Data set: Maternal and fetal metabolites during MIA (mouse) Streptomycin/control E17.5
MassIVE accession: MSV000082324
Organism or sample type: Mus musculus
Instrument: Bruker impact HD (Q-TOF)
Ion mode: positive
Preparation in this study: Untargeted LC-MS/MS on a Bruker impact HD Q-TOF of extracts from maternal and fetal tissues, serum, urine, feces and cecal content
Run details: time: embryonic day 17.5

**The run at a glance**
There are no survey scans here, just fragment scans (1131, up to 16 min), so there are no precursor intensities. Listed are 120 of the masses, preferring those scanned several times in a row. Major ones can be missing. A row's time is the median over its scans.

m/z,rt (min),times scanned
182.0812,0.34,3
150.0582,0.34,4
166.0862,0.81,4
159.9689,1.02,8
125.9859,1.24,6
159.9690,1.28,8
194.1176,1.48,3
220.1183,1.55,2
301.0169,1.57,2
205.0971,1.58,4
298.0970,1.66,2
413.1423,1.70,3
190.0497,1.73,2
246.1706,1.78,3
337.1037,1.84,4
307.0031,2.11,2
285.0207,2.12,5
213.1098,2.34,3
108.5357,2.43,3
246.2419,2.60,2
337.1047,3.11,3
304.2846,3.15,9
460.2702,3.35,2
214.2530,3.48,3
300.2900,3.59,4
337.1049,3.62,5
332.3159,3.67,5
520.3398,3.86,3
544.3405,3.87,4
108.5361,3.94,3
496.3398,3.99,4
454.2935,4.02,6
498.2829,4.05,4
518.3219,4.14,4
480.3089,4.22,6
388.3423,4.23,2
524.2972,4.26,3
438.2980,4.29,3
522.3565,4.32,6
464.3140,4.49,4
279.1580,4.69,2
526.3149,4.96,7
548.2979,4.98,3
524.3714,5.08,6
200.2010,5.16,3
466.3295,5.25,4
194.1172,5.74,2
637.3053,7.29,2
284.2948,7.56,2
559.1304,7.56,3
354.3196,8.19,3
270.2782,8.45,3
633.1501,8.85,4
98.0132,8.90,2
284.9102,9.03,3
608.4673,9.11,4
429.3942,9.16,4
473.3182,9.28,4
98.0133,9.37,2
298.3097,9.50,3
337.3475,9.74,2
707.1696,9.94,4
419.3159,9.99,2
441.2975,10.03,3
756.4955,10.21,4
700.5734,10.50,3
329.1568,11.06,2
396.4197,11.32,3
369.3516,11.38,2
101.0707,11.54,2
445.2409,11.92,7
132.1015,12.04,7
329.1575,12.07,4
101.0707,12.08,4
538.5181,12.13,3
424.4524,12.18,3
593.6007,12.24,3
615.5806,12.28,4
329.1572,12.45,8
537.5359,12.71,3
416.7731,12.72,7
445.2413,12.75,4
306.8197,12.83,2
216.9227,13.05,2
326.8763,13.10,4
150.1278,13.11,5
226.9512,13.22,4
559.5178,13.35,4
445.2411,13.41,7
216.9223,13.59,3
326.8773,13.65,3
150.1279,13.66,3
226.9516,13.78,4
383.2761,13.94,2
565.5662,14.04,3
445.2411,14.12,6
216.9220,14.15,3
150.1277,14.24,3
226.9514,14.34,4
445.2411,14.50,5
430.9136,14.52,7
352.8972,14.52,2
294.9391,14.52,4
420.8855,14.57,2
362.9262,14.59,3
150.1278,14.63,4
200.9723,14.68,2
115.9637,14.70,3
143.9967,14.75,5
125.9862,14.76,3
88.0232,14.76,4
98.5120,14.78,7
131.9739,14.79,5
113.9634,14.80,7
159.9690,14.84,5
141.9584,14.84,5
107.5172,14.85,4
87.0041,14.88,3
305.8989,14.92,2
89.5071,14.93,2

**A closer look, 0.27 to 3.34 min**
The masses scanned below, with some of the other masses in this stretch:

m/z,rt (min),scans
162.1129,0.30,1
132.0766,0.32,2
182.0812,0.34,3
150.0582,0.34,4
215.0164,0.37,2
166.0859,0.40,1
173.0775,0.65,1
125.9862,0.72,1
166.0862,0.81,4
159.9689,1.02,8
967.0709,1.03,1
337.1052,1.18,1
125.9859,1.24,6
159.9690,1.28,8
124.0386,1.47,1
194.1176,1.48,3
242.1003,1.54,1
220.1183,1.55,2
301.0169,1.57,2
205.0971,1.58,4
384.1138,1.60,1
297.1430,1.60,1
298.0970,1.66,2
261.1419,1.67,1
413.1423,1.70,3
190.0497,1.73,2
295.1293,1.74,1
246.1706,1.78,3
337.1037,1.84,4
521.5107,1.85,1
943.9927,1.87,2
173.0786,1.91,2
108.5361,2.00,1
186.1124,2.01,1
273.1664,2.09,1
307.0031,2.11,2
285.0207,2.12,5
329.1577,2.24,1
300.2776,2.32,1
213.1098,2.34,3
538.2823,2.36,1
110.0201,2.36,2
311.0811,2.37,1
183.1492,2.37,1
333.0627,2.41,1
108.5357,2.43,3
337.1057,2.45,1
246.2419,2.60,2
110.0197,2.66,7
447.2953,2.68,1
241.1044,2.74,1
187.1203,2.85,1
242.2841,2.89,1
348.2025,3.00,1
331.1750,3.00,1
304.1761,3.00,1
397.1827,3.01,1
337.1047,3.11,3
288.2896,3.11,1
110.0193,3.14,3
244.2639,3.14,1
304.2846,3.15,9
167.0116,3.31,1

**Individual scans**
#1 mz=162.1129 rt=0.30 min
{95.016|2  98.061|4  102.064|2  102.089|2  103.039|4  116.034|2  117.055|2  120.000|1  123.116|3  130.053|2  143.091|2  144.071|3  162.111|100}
Ion formula C7H16NO3+; adduct and structure open.

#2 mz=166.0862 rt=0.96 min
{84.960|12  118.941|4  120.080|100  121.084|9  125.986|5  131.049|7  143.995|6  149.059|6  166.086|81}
Ion formula C9H12NO2+; adduct and structure open. A better scan would help confirm this.
Candidates, with the chance of each: Cinnamic acid, O=C(O)C=Cc1ccccc1 as [M+NH4]+: 0.24; Phenylalanine, NC(Cc1ccccc1)C(=O)O as [M+H]+: 0.10; something else: 0.66
Peaks: 166.086 = C9H12NO2+ (precursor); 149.059 = C9H9O2+; 131.049 = C9H7O+; 120.080 = C8H10N+

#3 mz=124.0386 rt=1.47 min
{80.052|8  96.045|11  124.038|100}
Likely nicotinic acid, O=C(O)c1cccnc1 (C6H5NO2, [M+H]+). Class: Pyridines and derivatives.
Candidates for C6H5NO2 [M+H]+, with the chance of each: nicotinic acid, O=C(O)c1cccnc1: 0.76; Isonicotinic acid, O=C(O)c1ccncc1: 0.10; something else: 0.14
Peaks: 124.038 = C6H6NO2+ (precursor); 96.045 = C5H6NO+

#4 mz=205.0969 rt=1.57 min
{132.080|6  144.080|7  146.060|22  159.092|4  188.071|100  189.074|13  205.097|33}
Likely Tryptophan, NC(Cc1c[nH]c2ccccc12)C(=O)O (C11H12N2O2, [M+H]+). Class: Indoles and derivatives.
Candidates for C11H12N2O2 [M+H]+, with the chance of each: Tryptophan, NC(Cc1c[nH]c2ccccc12)C(=O)O: 0.84; something else: 0.16
Peaks: 205.097 = C11H13N2O2+ (precursor); 188.071 = C11H10NO2+; 146.060 = C9H8NO+; 144.080 = C10H10N+

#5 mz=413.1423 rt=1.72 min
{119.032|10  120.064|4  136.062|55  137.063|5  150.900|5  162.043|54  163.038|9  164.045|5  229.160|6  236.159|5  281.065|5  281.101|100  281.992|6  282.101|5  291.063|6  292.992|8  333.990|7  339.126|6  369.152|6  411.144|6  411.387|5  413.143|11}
Likely N6-Threonylcarbamoyladenosine, CC(O)C(NC(=O)Nc1ncnc2c1ncn2C1OC(CO)C(O)C1O)C(=O)O or a close isomer (C15H20N6O8, [M+H]+). Class: Purine nucleosides.
Candidates for C15H20N6O8 [M+H]+, with the chance of each: N6-Threonylcarbamoyladenosine, CC(O)C(NC(=O)Nc1ncnc2c1ncn2C1OC(CO)C(O)C1O)C(=O)O: 0.47; CC(O)C(NC(=O)Nc1ncnc2c1ncn2C1(CO)OCC(O)C1O)C(=O)O: 0.13; CC(O)C(NC(=O)Nc1ncnc2c1ncn2C1(O)COC(CO)C1O)C(=O)O: 0.07; something else: 0.33
Peaks: 413.143 = C15H21N6O8+ (precursor); 369.152 = C14H21N6O6+; 291.063 = C13H11N2O6+; 282.101 = C14H12N5O2+; 281.101 = C10H13N6O4+

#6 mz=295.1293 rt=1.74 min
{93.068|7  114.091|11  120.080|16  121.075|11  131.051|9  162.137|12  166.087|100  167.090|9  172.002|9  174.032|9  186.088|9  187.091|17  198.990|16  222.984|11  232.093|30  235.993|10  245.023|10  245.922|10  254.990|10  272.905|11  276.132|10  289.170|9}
[M+H]+ of C14H18N2O5; best candidate, uncertain: Glutamylphenylalanine, NC(CCC(=O)NC(Cc1ccccc1)C(=O)O)C(=O)O. Class: Carboxylic acids and derivatives.
Candidates for C14H18N2O5 [M+H]+, with the chance of each: Glutamylphenylalanine, NC(CCC(=O)NC(Cc1ccccc1)C(=O)O)C(=O)O: 0.58; something else: 0.42
Peaks: 166.087 = C9H12NO2+; 131.051 = C9H7O+; 120.080 = C8H10N+; 114.091 = C6H12NO+

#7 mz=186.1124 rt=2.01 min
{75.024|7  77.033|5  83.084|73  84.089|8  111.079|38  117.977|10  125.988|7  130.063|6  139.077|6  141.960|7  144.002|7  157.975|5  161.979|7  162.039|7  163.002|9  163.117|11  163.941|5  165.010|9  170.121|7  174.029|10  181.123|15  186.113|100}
Ion formula C9H16NO3+; adduct and structure open.

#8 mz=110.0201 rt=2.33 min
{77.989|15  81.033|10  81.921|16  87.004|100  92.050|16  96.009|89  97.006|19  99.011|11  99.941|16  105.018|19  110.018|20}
Likely inorganic or metal-containing ion. A better scan would help confirm this.

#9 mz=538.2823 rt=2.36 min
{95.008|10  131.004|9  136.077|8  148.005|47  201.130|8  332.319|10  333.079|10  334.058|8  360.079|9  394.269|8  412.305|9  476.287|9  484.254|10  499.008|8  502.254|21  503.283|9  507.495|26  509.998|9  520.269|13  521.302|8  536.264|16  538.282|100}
Ion C26H45NNaO7S+, likely [M+Na]+ of C26H45NO7S; structure open.

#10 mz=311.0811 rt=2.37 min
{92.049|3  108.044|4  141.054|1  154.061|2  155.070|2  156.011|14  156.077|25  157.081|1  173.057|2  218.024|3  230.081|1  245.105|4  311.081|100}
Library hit: Sulfadimethoxine; C12H14N4O4S; [M+H]+; c1cc(S(=O)(=O)Nc2cc(OC)nc(OC)n2)ccc1N. The spectrum does not separate it from Sulfadoxine (COc1ncnc(NS(=O)(=O)c2ccc(N)cc2)c1OC). Class: Benzene and substituted derivatives.
Peaks: 311.081 = C12H15N4O4S+ (precursor); 245.105 = C12H13N4O2+; 218.024 = C6H8N3O4S+; 173.057 = C6H9N2O4+; 156.077 = C6H10N3O2+; 156.011 = C6H6NO2S+; 155.070 = C8H11O3+; 154.061 = C6H8N3O2+; 108.044 = C6H6NO+; 92.049 = C6H6N+

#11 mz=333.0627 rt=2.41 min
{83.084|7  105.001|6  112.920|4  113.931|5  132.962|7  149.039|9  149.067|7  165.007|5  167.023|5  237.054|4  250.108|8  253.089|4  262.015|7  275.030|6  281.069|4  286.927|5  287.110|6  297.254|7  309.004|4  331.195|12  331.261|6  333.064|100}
Appears at about the same time as scan 10, and the two masses fit one molecule, C12H14N4O4S, as [M+H]+ there and [M+Na]+ here. So this ion is probably C12H14N4NaO4S+.

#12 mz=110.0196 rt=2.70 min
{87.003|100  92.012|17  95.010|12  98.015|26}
Likely inorganic or metal-containing ion. A better scan would help confirm this.

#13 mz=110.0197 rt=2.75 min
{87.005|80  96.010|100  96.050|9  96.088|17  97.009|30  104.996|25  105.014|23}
Likely inorganic or metal-containing ion. A better scan would help confirm this.

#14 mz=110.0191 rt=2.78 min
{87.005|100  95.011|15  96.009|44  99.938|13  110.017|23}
Likely inorganic or metal-containing ion. A better scan would help confirm this.

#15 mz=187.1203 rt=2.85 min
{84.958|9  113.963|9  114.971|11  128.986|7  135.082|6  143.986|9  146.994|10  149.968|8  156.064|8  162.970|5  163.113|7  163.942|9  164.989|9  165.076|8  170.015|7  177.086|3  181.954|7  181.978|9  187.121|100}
Ion formula C10H16N2Na+; adduct and structure open. This ion alone may not settle the call.

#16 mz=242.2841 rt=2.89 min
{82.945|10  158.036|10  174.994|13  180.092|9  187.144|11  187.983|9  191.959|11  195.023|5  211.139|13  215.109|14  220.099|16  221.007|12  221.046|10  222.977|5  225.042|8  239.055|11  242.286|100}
Best ion formula, uncertain: C16H36N+.

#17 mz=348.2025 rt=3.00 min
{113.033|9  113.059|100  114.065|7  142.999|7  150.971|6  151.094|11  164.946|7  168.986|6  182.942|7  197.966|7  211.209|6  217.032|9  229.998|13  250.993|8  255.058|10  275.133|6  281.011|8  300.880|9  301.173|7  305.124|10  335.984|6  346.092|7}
Best ion formula, uncertain: C16H30NO7+.
Candidates for C16H26O7 [M+NH4]+, with the chance of each: Tetraethylene glycol dimethacrylate, C=C(C)C(=O)OCCOCCOCCOCCOC(=O)C(=C)C: 0.44; something else: 0.56
Peaks: 142.999 = C5H3O5+; 113.059 = C6H9O2+

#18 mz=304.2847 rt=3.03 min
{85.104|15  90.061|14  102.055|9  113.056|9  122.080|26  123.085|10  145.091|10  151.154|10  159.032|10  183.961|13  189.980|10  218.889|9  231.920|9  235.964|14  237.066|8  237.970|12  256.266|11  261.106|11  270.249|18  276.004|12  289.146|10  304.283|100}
Best ion formula, uncertain: C17H38NO3+. A better scan would help confirm this.

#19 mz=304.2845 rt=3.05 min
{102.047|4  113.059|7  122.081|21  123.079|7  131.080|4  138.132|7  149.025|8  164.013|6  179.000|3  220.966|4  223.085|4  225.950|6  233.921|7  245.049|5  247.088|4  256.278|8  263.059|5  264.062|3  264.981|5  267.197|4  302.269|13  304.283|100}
Best ion formula, uncertain: C17H38NO3+. A better scan would help confirm this.

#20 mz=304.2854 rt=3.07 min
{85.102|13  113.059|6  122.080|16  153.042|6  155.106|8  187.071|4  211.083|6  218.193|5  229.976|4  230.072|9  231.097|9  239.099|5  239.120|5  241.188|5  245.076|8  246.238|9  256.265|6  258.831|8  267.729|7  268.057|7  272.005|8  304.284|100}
Best ion formula, uncertain: C17H38NO3+. A better scan would help confirm this.

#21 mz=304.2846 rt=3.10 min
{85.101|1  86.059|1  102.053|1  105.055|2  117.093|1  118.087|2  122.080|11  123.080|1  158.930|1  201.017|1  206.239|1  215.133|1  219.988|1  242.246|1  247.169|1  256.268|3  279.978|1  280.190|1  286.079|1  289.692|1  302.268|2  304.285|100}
Best ion formula, uncertain: C17H38NO3+.

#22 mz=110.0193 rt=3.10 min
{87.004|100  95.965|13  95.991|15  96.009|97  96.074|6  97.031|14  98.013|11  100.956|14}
Likely inorganic or metal-containing ion. A better scan would help confirm this.

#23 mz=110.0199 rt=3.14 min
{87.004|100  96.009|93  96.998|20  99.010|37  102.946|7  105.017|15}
Likely inorganic or metal-containing ion. A better scan would help confirm this.

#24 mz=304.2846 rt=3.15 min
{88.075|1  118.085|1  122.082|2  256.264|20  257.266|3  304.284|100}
[M+H]+ of C17H37NO3; a weak lead is N,N-bis(2-hydroxyethyl)tridecan-1-amine oxide, CCCCCCCCCCCCC[N+]([O-])(CCO)CCO or something close to it. Class: Organonitrogen compounds.
Candidates for C17H37NO3 [M+H]+, with the chance of each: N,N-bis(2-hydroxyethyl)tridecan-1-amine oxide, CCCCCCCCCCCCC[N+]([O-])(CCO)CCO: 0.40; something else: 0.60
Peaks: 304.284 = C17H38NO3+ (precursor); 256.264 = C16H34NO+; 122.082 = C4H12NO3+; 118.085 = C5H12NO2+; 88.075 = C4H10NO+

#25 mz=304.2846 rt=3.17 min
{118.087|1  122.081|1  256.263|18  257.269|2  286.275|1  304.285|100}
[M+H]+ of C17H37NO3; a weak lead is N,N-bis(2-hydroxyethyl)tridecan-1-amine oxide, CCCCCCCCCCCCC[N+]([O-])(CCO)CCO or something close to it. Class: Organonitrogen compounds.
Candidates for C17H37NO3 [M+H]+, with the chance of each: N,N-bis(2-hydroxyethyl)tridecan-1-amine oxide, CCCCCCCCCCCCC[N+]([O-])(CCO)CCO: 0.40; something else: 0.60
Peaks: 304.285 = C17H38NO3+ (precursor); 286.275 = C17H36NO2+; 256.263 = C16H34NO+; 122.081 = C4H12NO3+; 118.087 = C5H12NO2+

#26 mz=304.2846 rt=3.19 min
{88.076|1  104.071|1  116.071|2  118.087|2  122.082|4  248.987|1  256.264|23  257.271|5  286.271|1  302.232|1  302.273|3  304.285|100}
[M+H]+ of C17H37NO3; a weak lead is N,N-bis(2-hydroxyethyl)tridecan-1-amine oxide, CCCCCCCCCCCCC[N+]([O-])(CCO)CCO or something close to it. Class: Organonitrogen compounds.
Candidates for C17H37NO3 [M+H]+, with the chance of each: N,N-bis(2-hydroxyethyl)tridecan-1-amine oxide, CCCCCCCCCCCCC[N+]([O-])(CCO)CCO: 0.39; something else: 0.61
Peaks: 304.285 = C17H38NO3+ (precursor); 256.264 = C16H34NO+; 122.082 = C4H12NO3+; 118.087 = C5H12NO2+; 116.071 = C5H10NO2+

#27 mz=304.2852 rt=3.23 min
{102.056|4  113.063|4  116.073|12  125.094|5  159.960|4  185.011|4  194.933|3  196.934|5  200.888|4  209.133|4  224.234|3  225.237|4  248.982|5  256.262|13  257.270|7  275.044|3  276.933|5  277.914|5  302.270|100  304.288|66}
Best ion formula, uncertain: C17H38NO3+. A better scan would help confirm this.

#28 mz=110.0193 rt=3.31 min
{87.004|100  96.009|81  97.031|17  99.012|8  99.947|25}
Likely inorganic or metal-containing ion. A better scan would help confirm this.

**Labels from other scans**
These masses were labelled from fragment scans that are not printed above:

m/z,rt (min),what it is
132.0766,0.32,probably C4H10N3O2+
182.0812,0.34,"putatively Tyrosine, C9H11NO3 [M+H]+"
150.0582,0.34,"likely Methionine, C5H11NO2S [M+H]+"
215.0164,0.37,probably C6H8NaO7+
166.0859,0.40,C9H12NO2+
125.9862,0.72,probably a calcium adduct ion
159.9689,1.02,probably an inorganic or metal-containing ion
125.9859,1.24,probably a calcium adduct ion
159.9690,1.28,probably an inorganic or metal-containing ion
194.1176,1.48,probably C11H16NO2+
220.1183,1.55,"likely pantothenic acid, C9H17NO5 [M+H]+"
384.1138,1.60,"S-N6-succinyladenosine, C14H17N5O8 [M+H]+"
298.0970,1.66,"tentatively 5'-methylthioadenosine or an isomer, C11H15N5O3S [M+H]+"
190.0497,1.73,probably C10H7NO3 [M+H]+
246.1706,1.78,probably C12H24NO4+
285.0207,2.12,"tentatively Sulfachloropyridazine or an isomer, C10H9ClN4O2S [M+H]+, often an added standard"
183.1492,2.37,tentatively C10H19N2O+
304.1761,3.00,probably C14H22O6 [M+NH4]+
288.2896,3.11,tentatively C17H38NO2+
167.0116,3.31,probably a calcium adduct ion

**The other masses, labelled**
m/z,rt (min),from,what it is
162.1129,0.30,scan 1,probably C7H16NO3+
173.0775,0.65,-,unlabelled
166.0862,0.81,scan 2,probably C9H12NO2+
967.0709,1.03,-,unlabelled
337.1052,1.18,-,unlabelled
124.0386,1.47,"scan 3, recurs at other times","likely nicotinic acid, C6H5NO2 [M+H]+ (perhaps background, or a peak's tail)"
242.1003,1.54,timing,probably [M+Na]+ of the molecule that gives 220.1183 (likely pantothenic acid)
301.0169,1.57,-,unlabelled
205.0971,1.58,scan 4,"likely Tryptophan, C11H12N2O2 [M+H]+"
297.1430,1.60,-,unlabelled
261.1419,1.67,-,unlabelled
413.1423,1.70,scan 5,"likely N6-Threonylcarbamoyladenosine or an isomer, C15H20N6O8 [M+H]+"
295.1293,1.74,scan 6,"tentatively Glutamylphenylalanine, C14H18N2O5 [M+H]+"
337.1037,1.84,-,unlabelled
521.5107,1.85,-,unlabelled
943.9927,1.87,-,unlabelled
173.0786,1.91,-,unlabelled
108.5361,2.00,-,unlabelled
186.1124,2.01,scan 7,probably C9H16NO3+
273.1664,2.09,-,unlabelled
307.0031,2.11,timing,"probably [M+Na]+ of the molecule that gives 285.0207 (tentatively Sulfachloropyridazine or an isomer), often an added standard"
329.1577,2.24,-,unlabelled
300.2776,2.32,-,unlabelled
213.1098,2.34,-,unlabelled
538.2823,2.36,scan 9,probably C26H45NO7S [M+Na]+
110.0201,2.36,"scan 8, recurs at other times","probably an inorganic or metal-containing ion (perhaps background, or a peak's tail)"
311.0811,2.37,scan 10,"putatively Sulfadimethoxine or an isomer, C12H14N4O4S [M+H]+, often an added standard"
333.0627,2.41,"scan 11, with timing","probably [M+Na]+ of the molecule that gives 311.0811 (putatively Sulfadimethoxine or an isomer), often an added standard"
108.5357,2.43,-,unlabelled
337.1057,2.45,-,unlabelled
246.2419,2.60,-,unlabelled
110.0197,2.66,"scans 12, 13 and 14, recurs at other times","probably an inorganic or metal-containing ion (perhaps background, or a peak's tail)"
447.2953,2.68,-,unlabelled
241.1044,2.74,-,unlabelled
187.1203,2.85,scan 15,probably C10H16N2Na+
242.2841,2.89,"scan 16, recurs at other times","tentatively C16H36N+ (perhaps background, or a peak's tail)"
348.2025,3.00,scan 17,tentatively C16H30NO7+
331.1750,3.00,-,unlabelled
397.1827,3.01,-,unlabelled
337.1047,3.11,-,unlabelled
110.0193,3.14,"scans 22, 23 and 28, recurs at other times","probably an inorganic or metal-containing ion (perhaps background, or a peak's tail)"
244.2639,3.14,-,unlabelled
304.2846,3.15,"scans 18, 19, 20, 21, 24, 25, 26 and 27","tentatively N,N-bis(2-hydroxyethyl)tridecan-1-amine oxide or an isomer, C17H37NO3 [M+H]+, usually a lab contaminant"

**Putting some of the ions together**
- At 1.55 min, 2 masses probably come from one molecule, likely pantothenic acid (C9H17NO5): 220.1183 [M+H]+ and 242.1003 [M+Na]+.
- At 2.12 min, 2 masses probably come from one molecule, tentatively Sulfachloropyridazine or an isomer (C10H9ClN4O2S), often an added standard: 285.0207 [M+H]+ and 307.0031 [M+Na]+.
- At 2.37 min, 2 masses probably come from one molecule, putatively Sulfadimethoxine or an isomer (C12H14N4O4S), often an added standard: 311.0811 [M+H]+ and 333.0627 [M+Na]+.